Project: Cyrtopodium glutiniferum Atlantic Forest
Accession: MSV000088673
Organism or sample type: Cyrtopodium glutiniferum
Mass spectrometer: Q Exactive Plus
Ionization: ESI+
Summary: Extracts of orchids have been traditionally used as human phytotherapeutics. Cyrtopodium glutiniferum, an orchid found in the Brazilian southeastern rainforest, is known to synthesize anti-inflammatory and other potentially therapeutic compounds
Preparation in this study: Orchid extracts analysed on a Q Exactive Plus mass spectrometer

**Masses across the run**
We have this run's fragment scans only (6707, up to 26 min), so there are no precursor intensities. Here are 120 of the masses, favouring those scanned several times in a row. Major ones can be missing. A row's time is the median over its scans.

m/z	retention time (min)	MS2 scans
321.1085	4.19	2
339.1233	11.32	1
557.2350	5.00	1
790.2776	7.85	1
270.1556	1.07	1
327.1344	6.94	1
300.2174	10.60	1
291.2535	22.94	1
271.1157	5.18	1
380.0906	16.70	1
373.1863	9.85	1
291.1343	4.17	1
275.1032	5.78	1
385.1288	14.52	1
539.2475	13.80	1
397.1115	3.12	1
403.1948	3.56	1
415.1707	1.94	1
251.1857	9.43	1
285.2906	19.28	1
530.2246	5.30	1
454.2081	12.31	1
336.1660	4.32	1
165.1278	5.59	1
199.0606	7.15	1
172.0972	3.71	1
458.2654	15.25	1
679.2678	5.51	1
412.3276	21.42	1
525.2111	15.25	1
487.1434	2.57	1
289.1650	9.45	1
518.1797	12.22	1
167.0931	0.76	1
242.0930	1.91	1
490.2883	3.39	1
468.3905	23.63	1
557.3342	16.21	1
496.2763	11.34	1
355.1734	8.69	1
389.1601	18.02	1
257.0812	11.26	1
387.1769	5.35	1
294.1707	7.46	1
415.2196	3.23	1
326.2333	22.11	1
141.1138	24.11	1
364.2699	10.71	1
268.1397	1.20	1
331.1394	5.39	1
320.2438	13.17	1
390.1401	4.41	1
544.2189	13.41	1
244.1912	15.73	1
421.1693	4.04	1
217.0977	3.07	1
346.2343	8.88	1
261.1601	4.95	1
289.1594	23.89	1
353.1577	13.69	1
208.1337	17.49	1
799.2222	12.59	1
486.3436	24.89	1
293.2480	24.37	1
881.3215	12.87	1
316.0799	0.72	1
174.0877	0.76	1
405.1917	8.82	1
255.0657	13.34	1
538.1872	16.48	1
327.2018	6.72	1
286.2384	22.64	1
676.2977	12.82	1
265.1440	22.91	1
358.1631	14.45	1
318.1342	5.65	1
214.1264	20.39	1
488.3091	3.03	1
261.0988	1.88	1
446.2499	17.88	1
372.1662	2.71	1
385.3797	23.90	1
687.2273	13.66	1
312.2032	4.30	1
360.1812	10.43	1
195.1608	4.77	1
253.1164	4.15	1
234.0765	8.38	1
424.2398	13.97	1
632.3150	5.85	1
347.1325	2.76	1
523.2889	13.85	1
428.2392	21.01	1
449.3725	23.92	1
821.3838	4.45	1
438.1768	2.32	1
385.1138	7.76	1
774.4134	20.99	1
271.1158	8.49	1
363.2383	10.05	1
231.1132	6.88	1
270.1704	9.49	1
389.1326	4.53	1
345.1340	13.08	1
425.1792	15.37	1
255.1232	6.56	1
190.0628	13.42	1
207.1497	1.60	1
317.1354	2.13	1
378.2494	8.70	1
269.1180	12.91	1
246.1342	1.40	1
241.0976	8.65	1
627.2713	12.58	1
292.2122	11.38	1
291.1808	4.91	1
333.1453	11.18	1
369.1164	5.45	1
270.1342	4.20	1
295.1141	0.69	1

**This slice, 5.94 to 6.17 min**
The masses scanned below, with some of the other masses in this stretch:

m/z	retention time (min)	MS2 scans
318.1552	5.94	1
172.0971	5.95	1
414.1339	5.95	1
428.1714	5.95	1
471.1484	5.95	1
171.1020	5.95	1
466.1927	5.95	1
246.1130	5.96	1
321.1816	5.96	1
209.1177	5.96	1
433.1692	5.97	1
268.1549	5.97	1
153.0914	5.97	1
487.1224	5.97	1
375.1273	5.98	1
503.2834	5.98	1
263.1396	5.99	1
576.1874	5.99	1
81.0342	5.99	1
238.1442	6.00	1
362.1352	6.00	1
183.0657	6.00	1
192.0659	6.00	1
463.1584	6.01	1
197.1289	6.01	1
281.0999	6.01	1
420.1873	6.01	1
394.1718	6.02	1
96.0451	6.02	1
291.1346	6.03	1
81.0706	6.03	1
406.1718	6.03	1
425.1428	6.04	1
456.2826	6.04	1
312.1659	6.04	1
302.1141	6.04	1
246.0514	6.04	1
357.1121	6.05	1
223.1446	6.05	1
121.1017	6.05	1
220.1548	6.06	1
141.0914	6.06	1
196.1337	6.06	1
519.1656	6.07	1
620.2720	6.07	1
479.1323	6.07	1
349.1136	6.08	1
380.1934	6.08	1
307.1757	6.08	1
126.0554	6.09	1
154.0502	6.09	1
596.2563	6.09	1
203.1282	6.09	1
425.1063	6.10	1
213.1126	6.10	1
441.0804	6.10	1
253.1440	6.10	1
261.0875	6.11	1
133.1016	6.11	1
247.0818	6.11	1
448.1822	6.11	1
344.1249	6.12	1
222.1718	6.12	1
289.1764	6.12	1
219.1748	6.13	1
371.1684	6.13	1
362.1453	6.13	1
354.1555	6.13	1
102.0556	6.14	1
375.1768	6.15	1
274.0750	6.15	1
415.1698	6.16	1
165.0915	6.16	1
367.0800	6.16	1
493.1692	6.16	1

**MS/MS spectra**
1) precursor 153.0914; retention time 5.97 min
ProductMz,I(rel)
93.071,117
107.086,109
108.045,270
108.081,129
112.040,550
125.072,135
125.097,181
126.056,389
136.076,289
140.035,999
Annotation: C9H13O2+; most likely C9H12O2 as [M+H]+. No structure assigned. Much of the strong signal is not assigned to this ion.

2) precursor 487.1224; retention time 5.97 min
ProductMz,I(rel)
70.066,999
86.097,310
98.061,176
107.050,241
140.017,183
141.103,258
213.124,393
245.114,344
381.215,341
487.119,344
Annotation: Fragments with one fitting formula: 141.103 C7H13N2O+, 107.050 C7H7O+, 98.061 C5H8NO+, 86.097 C5H12N+. Possible markers: 86.097 (leucine or isoleucine immonium). No confident formula. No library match.

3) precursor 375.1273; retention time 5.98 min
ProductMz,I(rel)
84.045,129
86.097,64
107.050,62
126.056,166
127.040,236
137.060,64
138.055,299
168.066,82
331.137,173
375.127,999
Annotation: Fragments with one fitting formula: 168.066 C8H10NO3+, 138.055 C7H8NO2+, 127.040 C6H7O3+, 126.056 C6H8NO2+, 107.050 C7H7O+, 86.097 C5H12N+, 84.045 C4H6NO+. Possible markers: 86.097 (leucine or isoleucine immonium), 84.045 (glutamate or glutamine fragment). No confident formula. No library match.

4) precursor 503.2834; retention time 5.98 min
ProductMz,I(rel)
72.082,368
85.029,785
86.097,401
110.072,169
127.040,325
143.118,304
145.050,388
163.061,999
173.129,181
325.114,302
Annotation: Fragments with one fitting formula: 173.129 C8H17N2O2+, 145.050 C6H9O4+, 143.118 C7H15N2O+, 127.040 C6H7O3+, 110.072 C5H8N3+, 86.097 C5H12N+, 85.029 C4H5O2+, 72.082 C4H10N+. Possible markers: 110.072 (histidine immonium), 86.097 (leucine or isoleucine immonium). No confident formula. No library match.

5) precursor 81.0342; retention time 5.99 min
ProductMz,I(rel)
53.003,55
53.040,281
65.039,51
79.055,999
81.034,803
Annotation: Precursor loses CO to 53.040. No confident formula. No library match.

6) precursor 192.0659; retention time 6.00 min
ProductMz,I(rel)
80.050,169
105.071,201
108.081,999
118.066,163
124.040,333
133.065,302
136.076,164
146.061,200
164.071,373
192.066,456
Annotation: The ion is C10H10NO3+. Estimated probability 0.95.
Peak assignments: 192.066 precursor | 164.071 C9H10NO2+ (loss of CO) | 146.061 C9H8NO+ (loss of CH2O2) | 136.076 C8H10NO+ (loss of C2O2) | 133.065 C9H9O+ (loss of CHNO2) | 124.040 C6H6NO2+ (loss of C4H4O) | 118.066 C8H8N+ (loss of C2H2O3) | 108.081 C7H10N+ (loss of C3O3) | 105.071 C8H9+ (loss of C2HNO3) | 80.050 C5H6N+

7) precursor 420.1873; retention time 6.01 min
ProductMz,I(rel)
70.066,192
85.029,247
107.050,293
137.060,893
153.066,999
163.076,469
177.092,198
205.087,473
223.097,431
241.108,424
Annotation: C18H30NO10+; most likely C18H26O10 as [M+NH4]+. No structure assigned. Estimated probability 0.99.
Peak assignments: 241.108 C12H17O5+ | 223.097 C12H15O4+ | 205.087 C12H13O3+ | 177.092 C11H13O2+ | 163.076 C10H11O2+ | 137.060 C8H9O2+ | 107.050 C7H7O+ | 85.029 C4H5O2+

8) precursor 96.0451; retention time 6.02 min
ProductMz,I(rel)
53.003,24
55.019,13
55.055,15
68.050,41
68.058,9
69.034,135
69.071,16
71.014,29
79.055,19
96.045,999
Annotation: Precursor loses HCN to 69.034, CO to 68.050. No confident formula. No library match.

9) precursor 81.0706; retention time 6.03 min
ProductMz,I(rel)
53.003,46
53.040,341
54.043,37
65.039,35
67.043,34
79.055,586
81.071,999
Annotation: Precursor loses C2H4 to 53.040. Fragments with one fitting formula: 79.055 C6H7+, 65.039 C5H5+. No confident formula. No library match.

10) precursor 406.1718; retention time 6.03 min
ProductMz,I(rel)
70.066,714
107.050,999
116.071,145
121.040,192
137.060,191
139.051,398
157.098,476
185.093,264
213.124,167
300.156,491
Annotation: Ion formula probably C17H28NO10+. Estimated probability 0.65.
Peak assignments: 137.060 C8H9O2+ | 107.050 C7H7O+

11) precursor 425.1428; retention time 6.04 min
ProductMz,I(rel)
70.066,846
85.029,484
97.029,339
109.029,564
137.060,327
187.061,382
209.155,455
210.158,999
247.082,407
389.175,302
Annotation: Comes out with scan 7, and the two masses fit one molecule, C18H26O10, as [M+NH4]+ there and [M+Na]+ here. Without that clue: Fragments with one fitting formula: 109.029 C6H5O2+, 97.029 C5H5O2+, 85.029 C4H5O2+, 70.066 C4H8N+. Possible markers: 70.066 (proline immonium). No confident formula. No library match.

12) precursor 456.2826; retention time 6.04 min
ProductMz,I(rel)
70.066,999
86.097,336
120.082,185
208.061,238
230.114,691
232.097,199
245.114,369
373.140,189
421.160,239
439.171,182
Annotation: C21H38N5O6+; most likely C21H37N5O6 as [M+H]+. No structure assigned. Estimated probability 0.93. Likely class: Polypeptides. A better scan would help confirm this.
Peak assignments: 245.114 C10H17N2O5+ | 232.097 C11H12N4O2+• | 230.114 C9H16N3O4+ | 208.061 C10H10NO4+ | 120.082 C8H10N+ | 86.097 C5H12N+ | 70.066 C4H8N+

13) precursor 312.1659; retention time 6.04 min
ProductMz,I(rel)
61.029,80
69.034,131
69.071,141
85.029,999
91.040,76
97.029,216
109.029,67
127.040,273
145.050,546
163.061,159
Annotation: C12H26NO8+; most likely C12H22O8 as [M+NH4]+. No structure assigned. Estimated probability 0.98.
Peak assignments: 163.061 C6H11O5+ | 145.050 C6H9O4+ | 127.040 C6H7O3+ | 109.029 C6H5O2+ | 97.029 C5H5O2+ | 91.040 C3H7O3+ | 85.029 C4H5O2+ | 69.071 C5H9+ | 69.034 C4H5O+ | 61.029 C2H5O2+

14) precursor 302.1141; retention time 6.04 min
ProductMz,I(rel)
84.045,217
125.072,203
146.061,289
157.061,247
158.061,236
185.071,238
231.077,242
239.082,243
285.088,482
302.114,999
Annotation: The ion is C15H16N3O4+. Estimated probability 0.99.
Peak assignments: 302.114 precursor | 285.088 C15H13N2O4+ (loss of NH3) | 239.082 C14H11N2O2+ (loss of CH5NO2) | 231.077 C12H11N2O3+ (loss of C3H5NO) | 185.071 C11H9N2O+ | 158.061 C10H8NO+ | 157.061 C6H9N2O3+ | 146.061 C9H8NO+ | 125.072 C6H9N2O+ | 84.045 C4H6NO+

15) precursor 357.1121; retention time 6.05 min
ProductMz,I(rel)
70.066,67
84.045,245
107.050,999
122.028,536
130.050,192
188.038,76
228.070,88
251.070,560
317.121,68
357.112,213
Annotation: C15H21N2O6S+; most likely C15H20N2O6S as [M+H]+. No structure assigned. Estimated probability 0.93. Likely class: Carboxylic acids and derivatives.
Peak assignments: 357.112 precursor | 251.070 C8H15N2O5S+ | 228.070 C10H14NO3S+ | 130.050 C5H8NO3+ | 122.028 C3H8NO2S+ | 107.050 C7H7O+ | 84.045 C4H6NO+ | 70.066 C4H8N+

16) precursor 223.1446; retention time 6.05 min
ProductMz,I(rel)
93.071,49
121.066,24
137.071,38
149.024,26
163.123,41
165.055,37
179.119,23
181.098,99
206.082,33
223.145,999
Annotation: Ion formula probably C12H19N2O2+. Estimated probability 0.86.
Peak assignments: 223.145 precursor | 181.098 C9H13N2O2+ (loss of C3H6) | 179.119 C10H15N2O+ (loss of C2H4O) | 163.123 C10H15N2+ (loss of C2H4O2) | 137.071 C7H9N2O+ (loss of C5H10O) | 121.066 C8H9O+ | 93.071 C7H9+

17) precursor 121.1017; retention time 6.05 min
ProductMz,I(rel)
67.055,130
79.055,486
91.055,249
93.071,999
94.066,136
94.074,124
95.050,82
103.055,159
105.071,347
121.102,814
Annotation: The ion is C9H13+. Estimated probability 0.96.
Peak assignments: 121.102 precursor | 105.071 C8H9+ (loss of CH4) | 93.071 C7H9+ (loss of C2H4) | 91.055 C7H7+ (loss of C2H6) | 79.055 C6H7+ (loss of C3H6) | 67.055 C5H7+ (loss of C4H6)

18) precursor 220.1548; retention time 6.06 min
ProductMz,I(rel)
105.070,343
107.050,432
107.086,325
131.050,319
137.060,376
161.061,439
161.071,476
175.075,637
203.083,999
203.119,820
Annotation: Ion formula probably C10H22NO4+. Another ion of the same compound would help confirm this. Much of the strong signal is not assigned to this ion.

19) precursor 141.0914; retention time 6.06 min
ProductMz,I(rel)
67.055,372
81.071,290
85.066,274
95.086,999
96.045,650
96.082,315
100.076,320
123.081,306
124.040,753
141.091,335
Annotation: C8H13O2+; most likely C8H12O2 as [M+H]+. No structure assigned. Estimated probability 0.82.
Peak assignments: 141.091 precursor | 123.081 C8H11O+ (loss of H2O) | 95.086 C7H11+ (loss of CH2O2) | 85.066 C5H9O+ (loss of C3H4O) | 81.071 C6H9+ (loss of C2H4O2) | 67.055 C5H7+ (loss of C3H6O2)

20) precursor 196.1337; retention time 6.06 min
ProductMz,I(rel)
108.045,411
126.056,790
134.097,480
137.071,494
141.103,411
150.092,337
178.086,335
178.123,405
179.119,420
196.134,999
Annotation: The ion is C11H18NO2+. Estimated probability 0.93.
Peak assignments: 196.134 precursor | 178.123 C11H16NO+ (loss of H2O) | 150.092 C9H12NO+ (loss of C2H6O) | 134.097 C9H12N+ (loss of C2H6O2) | 126.056 C6H8NO2+ (loss of C5H10) | 108.045 C6H6NO+ (loss of C5H12O)

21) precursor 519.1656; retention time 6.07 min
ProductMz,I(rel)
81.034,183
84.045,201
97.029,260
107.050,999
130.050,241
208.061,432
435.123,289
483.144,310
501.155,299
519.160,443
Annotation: Ion formula probably C21H31N2O11S+. Estimated probability 0.59.
Peak assignments: 501.155 C21H29N2O10S+ (loss of H2O) | 435.123 C20H23N2O7S+ | 208.061 C10H10NO4+ | 130.050 C5H8NO3+ | 107.050 C7H7O+ | 97.029 C5H5O2+ | 84.045 C4H6NO+ | 81.034 C5H5O+

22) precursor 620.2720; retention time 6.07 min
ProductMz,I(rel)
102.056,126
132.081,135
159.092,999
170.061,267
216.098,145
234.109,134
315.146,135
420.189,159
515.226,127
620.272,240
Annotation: Fragments with one fitting formula: 159.092 C10H11N2+, 132.081 C9H10N+, 102.056 C4H8NO2+. Possible markers: 159.092 (tryptophan immonium). No confident formula. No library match.

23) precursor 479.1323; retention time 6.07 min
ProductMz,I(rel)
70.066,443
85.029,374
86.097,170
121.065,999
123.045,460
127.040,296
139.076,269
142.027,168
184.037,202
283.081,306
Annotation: Fragments with one fitting formula: 127.040 C6H7O3+, 123.045 C7H7O2+, 121.065 C8H9O+, 86.097 C5H12N+, 85.029 C4H5O2+, 70.066 C4H8N+. Possible markers: 86.097 (leucine or isoleucine immonium), 70.066 (proline immonium). No confident formula. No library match.

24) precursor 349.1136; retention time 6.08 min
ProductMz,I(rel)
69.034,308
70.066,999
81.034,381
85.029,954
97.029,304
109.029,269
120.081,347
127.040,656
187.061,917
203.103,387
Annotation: Precursor loses C6H10O5 to 187.061. Fragments with one fitting formula: 127.040 C6H7O3+, 120.081 C8H10N+, 109.029 C6H5O2+, 97.029 C5H5O2+, 85.029 C4H5O2+, 81.034 C5H5O+, 70.066 C4H8N+, 69.034 C4H5O+. Possible markers: 120.081 (phenylalanine immonium), 70.066 (proline immonium). No confident formula. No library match.

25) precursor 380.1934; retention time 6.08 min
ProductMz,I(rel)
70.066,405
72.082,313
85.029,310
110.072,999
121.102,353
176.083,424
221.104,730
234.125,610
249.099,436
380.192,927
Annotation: Fragments with one fitting formula: 121.102 C9H13+, 110.072 C5H8N3+, 85.029 C4H5O2+, 72.082 C4H10N+, 70.066 C4H8N+. Possible markers: 110.072 (histidine immonium), 70.066 (proline immonium). No confident formula. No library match.

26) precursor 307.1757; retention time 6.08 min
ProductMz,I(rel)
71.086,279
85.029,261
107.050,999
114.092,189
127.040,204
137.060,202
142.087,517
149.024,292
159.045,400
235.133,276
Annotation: Fragments with one fitting formula: 142.087 C7H12NO2+, 114.092 C6H12NO+, 107.050 C7H7O+, 85.029 C4H5O2+. No confident formula. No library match.

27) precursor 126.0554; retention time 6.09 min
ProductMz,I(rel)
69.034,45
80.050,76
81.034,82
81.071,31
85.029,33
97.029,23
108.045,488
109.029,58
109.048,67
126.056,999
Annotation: The ion is C6H8NO2+. Estimated probability 1.00.
Peak assignments: 126.056 precursor | 109.029 C6H5O2+ (loss of NH3) | 108.045 C6H6NO+ (loss of H2O) | 97.029 C5H5O2+ (loss of CH3N) | 85.029 C4H5O2+ (loss of C2H3N) | 81.034 C5H5O+ (loss of CH3NO) | 80.050 C5H6N+ (loss of CH2O2) | 69.034 C4H5O+ (loss of C2H3NO)

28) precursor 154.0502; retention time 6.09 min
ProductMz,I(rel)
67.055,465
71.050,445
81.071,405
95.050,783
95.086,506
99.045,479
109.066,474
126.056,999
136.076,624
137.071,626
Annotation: The ion is C7H8NO3+.

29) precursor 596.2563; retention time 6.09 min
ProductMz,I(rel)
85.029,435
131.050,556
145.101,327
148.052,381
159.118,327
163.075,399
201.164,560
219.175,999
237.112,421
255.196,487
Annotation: Ion formula probably C25H42NO15+. Estimated probability 0.54.
Peak assignments: 219.175 C15H23O+ | 201.164 C15H21+ | 159.118 C12H15+ | 148.052 C9H8O2+• | 145.101 C11H13+ | 131.050 C9H7O+ | 85.029 C4H5O2+

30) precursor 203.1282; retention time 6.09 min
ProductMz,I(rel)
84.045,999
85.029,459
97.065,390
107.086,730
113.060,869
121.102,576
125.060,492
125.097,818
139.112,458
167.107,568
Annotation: The ion is C10H19O4+. Estimated probability 1.00.
Peak assignments: 167.107 C10H15O2+ (loss of 2 H2O) | 139.112 C9H15O+ (loss of CH2O2 + H2O) | 125.097 C8H13O+ (loss of C2H6O3) | 125.060 C7H9O2+ | 121.102 C9H13+ | 113.060 C6H9O2+ (loss of C4H10O2) | 107.086 C8H11+ | 97.065 C6H9O+ | 85.029 C4H5O2+

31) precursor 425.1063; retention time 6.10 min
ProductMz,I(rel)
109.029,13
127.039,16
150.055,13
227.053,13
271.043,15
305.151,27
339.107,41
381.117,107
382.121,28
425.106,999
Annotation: C17H22NaO11+; most likely C17H22O11 as [M+Na]+. No structure assigned. Estimated probability 0.83.
Peak assignments: 425.106 precursor | 381.117 C16H22NaO9+ (loss of CO2) | 339.107 C14H20NaO8+ (loss of C3H2O3) | 271.043 C9H12NaO8+ | 227.053 C8H12NaO6+ | 127.039 C6H7O3+ | 109.029 C6H5O2+

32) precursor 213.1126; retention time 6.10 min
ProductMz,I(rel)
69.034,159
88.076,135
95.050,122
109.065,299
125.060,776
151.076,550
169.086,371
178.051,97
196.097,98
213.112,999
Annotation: Fragments with one fitting formula: 125.060 C7H9O2+, 109.065 C7H9O+, 95.050 C6H7O+, 88.076 C4H10NO+. No confident formula. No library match.

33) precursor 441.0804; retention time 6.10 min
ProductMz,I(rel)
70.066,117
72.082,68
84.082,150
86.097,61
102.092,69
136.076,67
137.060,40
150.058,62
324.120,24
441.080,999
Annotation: Elutes with scan 31, and the two masses fit one molecule, C17H22O11, as [M+Na]+ there and [M+K]+ here. From this scan alone: Fragments with one fitting formula: 136.076 C8H10NO+, 102.092 C5H12NO+, 86.097 C5H12N+, 84.082 C5H10N+. Possible markers: 136.076 (tyrosine immonium), 86.097 (leucine or isoleucine immonium), 84.082 (lysine or pipecolate immonium). No confident formula. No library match.

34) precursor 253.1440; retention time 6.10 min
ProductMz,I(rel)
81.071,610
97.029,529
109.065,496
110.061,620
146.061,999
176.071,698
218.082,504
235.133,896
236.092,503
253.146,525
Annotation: The ion is C14H21O4+. Estimated probability 0.99.
Peak assignments: 253.146 precursor | 109.065 C7H9O+ | 97.029 C5H5O2+ | 81.071 C6H9+

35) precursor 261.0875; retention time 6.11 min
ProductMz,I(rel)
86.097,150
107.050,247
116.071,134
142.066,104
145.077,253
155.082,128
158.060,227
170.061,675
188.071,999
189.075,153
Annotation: C13H13N2O4+; most likely C13H12N2O4 as [M+H]+. No structure assigned. Estimated probability 0.83.
Peak assignments: 188.071 C11H10NO2+ (loss of C2H3NO2) | 170.061 C11H8NO+ (loss of C2H5NO3) | 158.060 C10H8NO+ | 145.077 C9H9N2+ | 142.066 C10H8N+ | 107.050 C7H7O+
Ranked candidates for C13H12N2O4 [M+H]+: O=C(O)C1Cc2c([nH]c3ccccc23)C(C(=O)O)N1 (10%) | other (90%)

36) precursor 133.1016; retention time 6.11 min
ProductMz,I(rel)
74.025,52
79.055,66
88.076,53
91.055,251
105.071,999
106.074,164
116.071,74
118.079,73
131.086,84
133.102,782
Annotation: The ion is C10H13+. Estimated probability 1.00. Likely class: Benzene and substituted derivatives.
Peak assignments: 133.102 precursor | 105.071 C8H9+ (loss of C2H4) | 91.055 C7H7+ (loss of C3H6) | 79.055 C6H7+ (loss of C4H6)

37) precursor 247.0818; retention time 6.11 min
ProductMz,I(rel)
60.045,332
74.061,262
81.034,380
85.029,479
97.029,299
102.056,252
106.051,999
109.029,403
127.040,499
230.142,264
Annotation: Precursor loses C6H10O5 to 85.029. Fragments with one fitting formula: 127.040 C6H7O3+, 109.029 C6H5O2+, 106.051 C3H8NO3+, 102.056 C4H8NO2+, 97.029 C5H5O2+, 85.029 C4H5O2+, 81.034 C5H5O+, 74.061 C3H8NO+. No confident formula. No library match.

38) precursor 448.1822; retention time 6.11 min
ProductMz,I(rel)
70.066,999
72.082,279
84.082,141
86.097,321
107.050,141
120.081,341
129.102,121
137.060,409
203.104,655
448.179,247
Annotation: The ion is C19H30NO11+. Another ion of the same compound would help confirm this. Estimated probability 0.90.
Peak assignments: 448.179 precursor | 137.060 C8H9O2+ | 120.081 C8H10N+ | 107.050 C7H7O+ | 86.097 C5H12N+ | 84.082 C5H10N+ | 72.082 C4H10N+ | 70.066 C4H8N+

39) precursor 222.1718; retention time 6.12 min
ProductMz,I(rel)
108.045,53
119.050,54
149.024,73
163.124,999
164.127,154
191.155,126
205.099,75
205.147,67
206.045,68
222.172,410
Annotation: Ion formula probably C11H20N5+. This spectrum alone may not be enough to confirm it. Estimated probability 0.84.
Peak assignments: 222.172 precursor | 205.147 C11H17N4+ (loss of NH3) | 163.124 C10H15N2+ (loss of CH5N3)

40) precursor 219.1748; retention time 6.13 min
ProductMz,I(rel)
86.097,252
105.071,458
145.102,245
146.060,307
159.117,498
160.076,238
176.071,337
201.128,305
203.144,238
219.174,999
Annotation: Fragments with one fitting formula: 159.117 C12H15+, 145.102 C11H13+, 105.071 C8H9+. No confident formula. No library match.

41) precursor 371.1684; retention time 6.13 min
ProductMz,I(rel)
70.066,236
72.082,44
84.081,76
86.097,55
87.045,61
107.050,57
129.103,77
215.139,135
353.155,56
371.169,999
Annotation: Fragments with one fitting formula: 129.103 C6H13N2O+, 107.050 C7H7O+, 87.045 C4H7O2+, 86.097 C5H12N+, 84.081 C5H10N+. Possible markers: 86.097 (leucine or isoleucine immonium), 84.081 (lysine or pipecolate immonium). No confident formula. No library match.

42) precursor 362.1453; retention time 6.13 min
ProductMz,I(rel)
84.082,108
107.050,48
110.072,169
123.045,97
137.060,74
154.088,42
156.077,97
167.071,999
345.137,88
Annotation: C15H24NO9+; most likely C15H20O9 as [M+NH4]+. No structure assigned. A better scan would help confirm this. Estimated probability 0.87.
Peak assignments: 167.071 C9H11O3+ | 154.088 C8H12NO2+ | 137.060 C8H9O2+ | 123.045 C7H7O2+ | 107.050 C7H7O+

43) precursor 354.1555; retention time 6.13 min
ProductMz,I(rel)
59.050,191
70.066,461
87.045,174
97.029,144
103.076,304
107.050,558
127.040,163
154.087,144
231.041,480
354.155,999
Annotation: Ion formula probably C17H24NO7+. Estimated probability 0.61.
Peak assignments: 354.155 precursor | 154.087 C8H12NO2+ | 127.040 C6H7O3+ | 107.050 C7H7O+ | 103.076 C5H11O2+ | 97.029 C5H5O2+ | 87.045 C4H7O2+ | 70.066 C4H8N+ | 59.050 C3H7O+

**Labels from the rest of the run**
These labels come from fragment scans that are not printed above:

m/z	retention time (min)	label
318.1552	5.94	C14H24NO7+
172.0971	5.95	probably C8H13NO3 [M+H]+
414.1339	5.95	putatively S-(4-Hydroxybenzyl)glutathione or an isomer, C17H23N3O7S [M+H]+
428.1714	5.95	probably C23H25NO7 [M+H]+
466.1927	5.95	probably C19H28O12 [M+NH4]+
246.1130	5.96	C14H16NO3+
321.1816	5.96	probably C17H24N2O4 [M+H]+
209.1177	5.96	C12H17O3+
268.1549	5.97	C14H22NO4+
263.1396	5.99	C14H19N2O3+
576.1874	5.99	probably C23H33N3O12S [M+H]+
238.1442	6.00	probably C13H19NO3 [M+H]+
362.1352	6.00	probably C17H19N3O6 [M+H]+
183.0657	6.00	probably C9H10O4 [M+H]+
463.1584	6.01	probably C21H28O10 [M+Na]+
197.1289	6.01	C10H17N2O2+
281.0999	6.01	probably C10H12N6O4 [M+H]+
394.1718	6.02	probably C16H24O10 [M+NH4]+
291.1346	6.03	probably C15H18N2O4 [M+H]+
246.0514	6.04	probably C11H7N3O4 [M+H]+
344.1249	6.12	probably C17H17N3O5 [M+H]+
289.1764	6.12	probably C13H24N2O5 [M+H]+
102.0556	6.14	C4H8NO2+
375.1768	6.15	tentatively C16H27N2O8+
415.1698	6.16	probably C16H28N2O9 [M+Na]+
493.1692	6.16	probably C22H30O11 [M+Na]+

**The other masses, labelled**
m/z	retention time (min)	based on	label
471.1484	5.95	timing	probably [M+Na]+ of the molecule that gives 466.1927 (C19H28O12)
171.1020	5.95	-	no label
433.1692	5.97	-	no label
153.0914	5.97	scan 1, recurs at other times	probably C9H12O2 [M+H]+ (the spectrum may be mixed) (perhaps background, or a peak's tail)
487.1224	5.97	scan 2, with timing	probably [M+K]+ of the molecule that gives 466.1927 (C19H28O12)
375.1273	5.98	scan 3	no label
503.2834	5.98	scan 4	no label
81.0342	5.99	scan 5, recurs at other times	no label (perhaps background, or a peak's tail)
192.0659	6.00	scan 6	C10H10NO3+
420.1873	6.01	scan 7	probably C18H26O10 [M+NH4]+
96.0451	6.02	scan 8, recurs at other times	no label (perhaps background, or a peak's tail)
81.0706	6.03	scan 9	no label
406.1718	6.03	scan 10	tentatively C17H28NO10+
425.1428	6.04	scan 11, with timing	probably [M+Na]+ of the molecule that gives 420.1873 (C18H26O10)
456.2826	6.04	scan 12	probably C21H37N5O6 [M+H]+
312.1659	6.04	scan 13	probably C12H22O8 [M+NH4]+
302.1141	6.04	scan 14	C15H16N3O4+
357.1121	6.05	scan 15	probably C15H20N2O6S [M+H]+
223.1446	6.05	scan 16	tentatively C12H19N2O2+
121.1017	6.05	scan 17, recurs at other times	C9H13+ (perhaps background, or a peak's tail)
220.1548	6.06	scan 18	tentatively C10H22NO4+ (the spectrum may be mixed)
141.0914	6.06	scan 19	probably C8H12O2 [M+H]+
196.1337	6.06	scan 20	C11H18NO2+
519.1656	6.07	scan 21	tentatively C21H31N2O11S+
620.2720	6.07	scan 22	no label
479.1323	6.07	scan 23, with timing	probably [M+K]+ of the molecule that gives 463.1584 (C21H28O10)
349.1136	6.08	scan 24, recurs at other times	no label (perhaps background, or a peak's tail)
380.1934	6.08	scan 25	no label
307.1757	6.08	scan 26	no label
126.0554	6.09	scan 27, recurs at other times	C6H8NO2+ (perhaps background, or a peak's tail)
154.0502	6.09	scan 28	probably C7H8NO3+
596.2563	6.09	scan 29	tentatively C25H42NO15+
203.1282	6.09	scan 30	C10H19O4+
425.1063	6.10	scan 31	probably C17H22O11 [M+Na]+
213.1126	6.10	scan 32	no label
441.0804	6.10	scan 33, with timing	probably [M+K]+ of the molecule that gives 425.1063 (C17H22O11)
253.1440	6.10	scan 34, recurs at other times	C14H21O4+ (perhaps background, or a peak's tail)
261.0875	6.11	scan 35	probably C13H12N2O4 [M+H]+
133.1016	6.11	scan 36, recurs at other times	C10H13+ (perhaps background, or a peak's tail)
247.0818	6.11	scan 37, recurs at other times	no label (perhaps background, or a peak's tail)
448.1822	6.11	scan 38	probably C19H30NO11+
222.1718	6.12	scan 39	tentatively C11H20N5+
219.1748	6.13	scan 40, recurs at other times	no label (perhaps background, or a peak's tail)
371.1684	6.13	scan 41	no label
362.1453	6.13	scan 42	probably C15H20O9 [M+NH4]+
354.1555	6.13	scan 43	tentatively C17H24NO7+
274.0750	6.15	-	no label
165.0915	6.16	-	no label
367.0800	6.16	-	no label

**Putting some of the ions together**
- At 5.95 min, 3 masses probably come from one molecule, C19H28O12: 466.1927 [M+NH4]+, 471.1484 [M+Na]+ and 487.1224 [M+K]+.
- At 6.01 min, 2 masses probably come from one molecule, C21H28O10: 463.1584 [M+Na]+ and 479.1323 [M+K]+.
- At 6.01 min, 2 masses probably come from one molecule, C18H26O10: 420.1873 [M+NH4]+ and 425.1428 [M+Na]+.
- At 6.10 min, 2 masses probably come from one molecule, C17H22O11: 425.1063 [M+Na]+ and 441.0804 [M+K]+.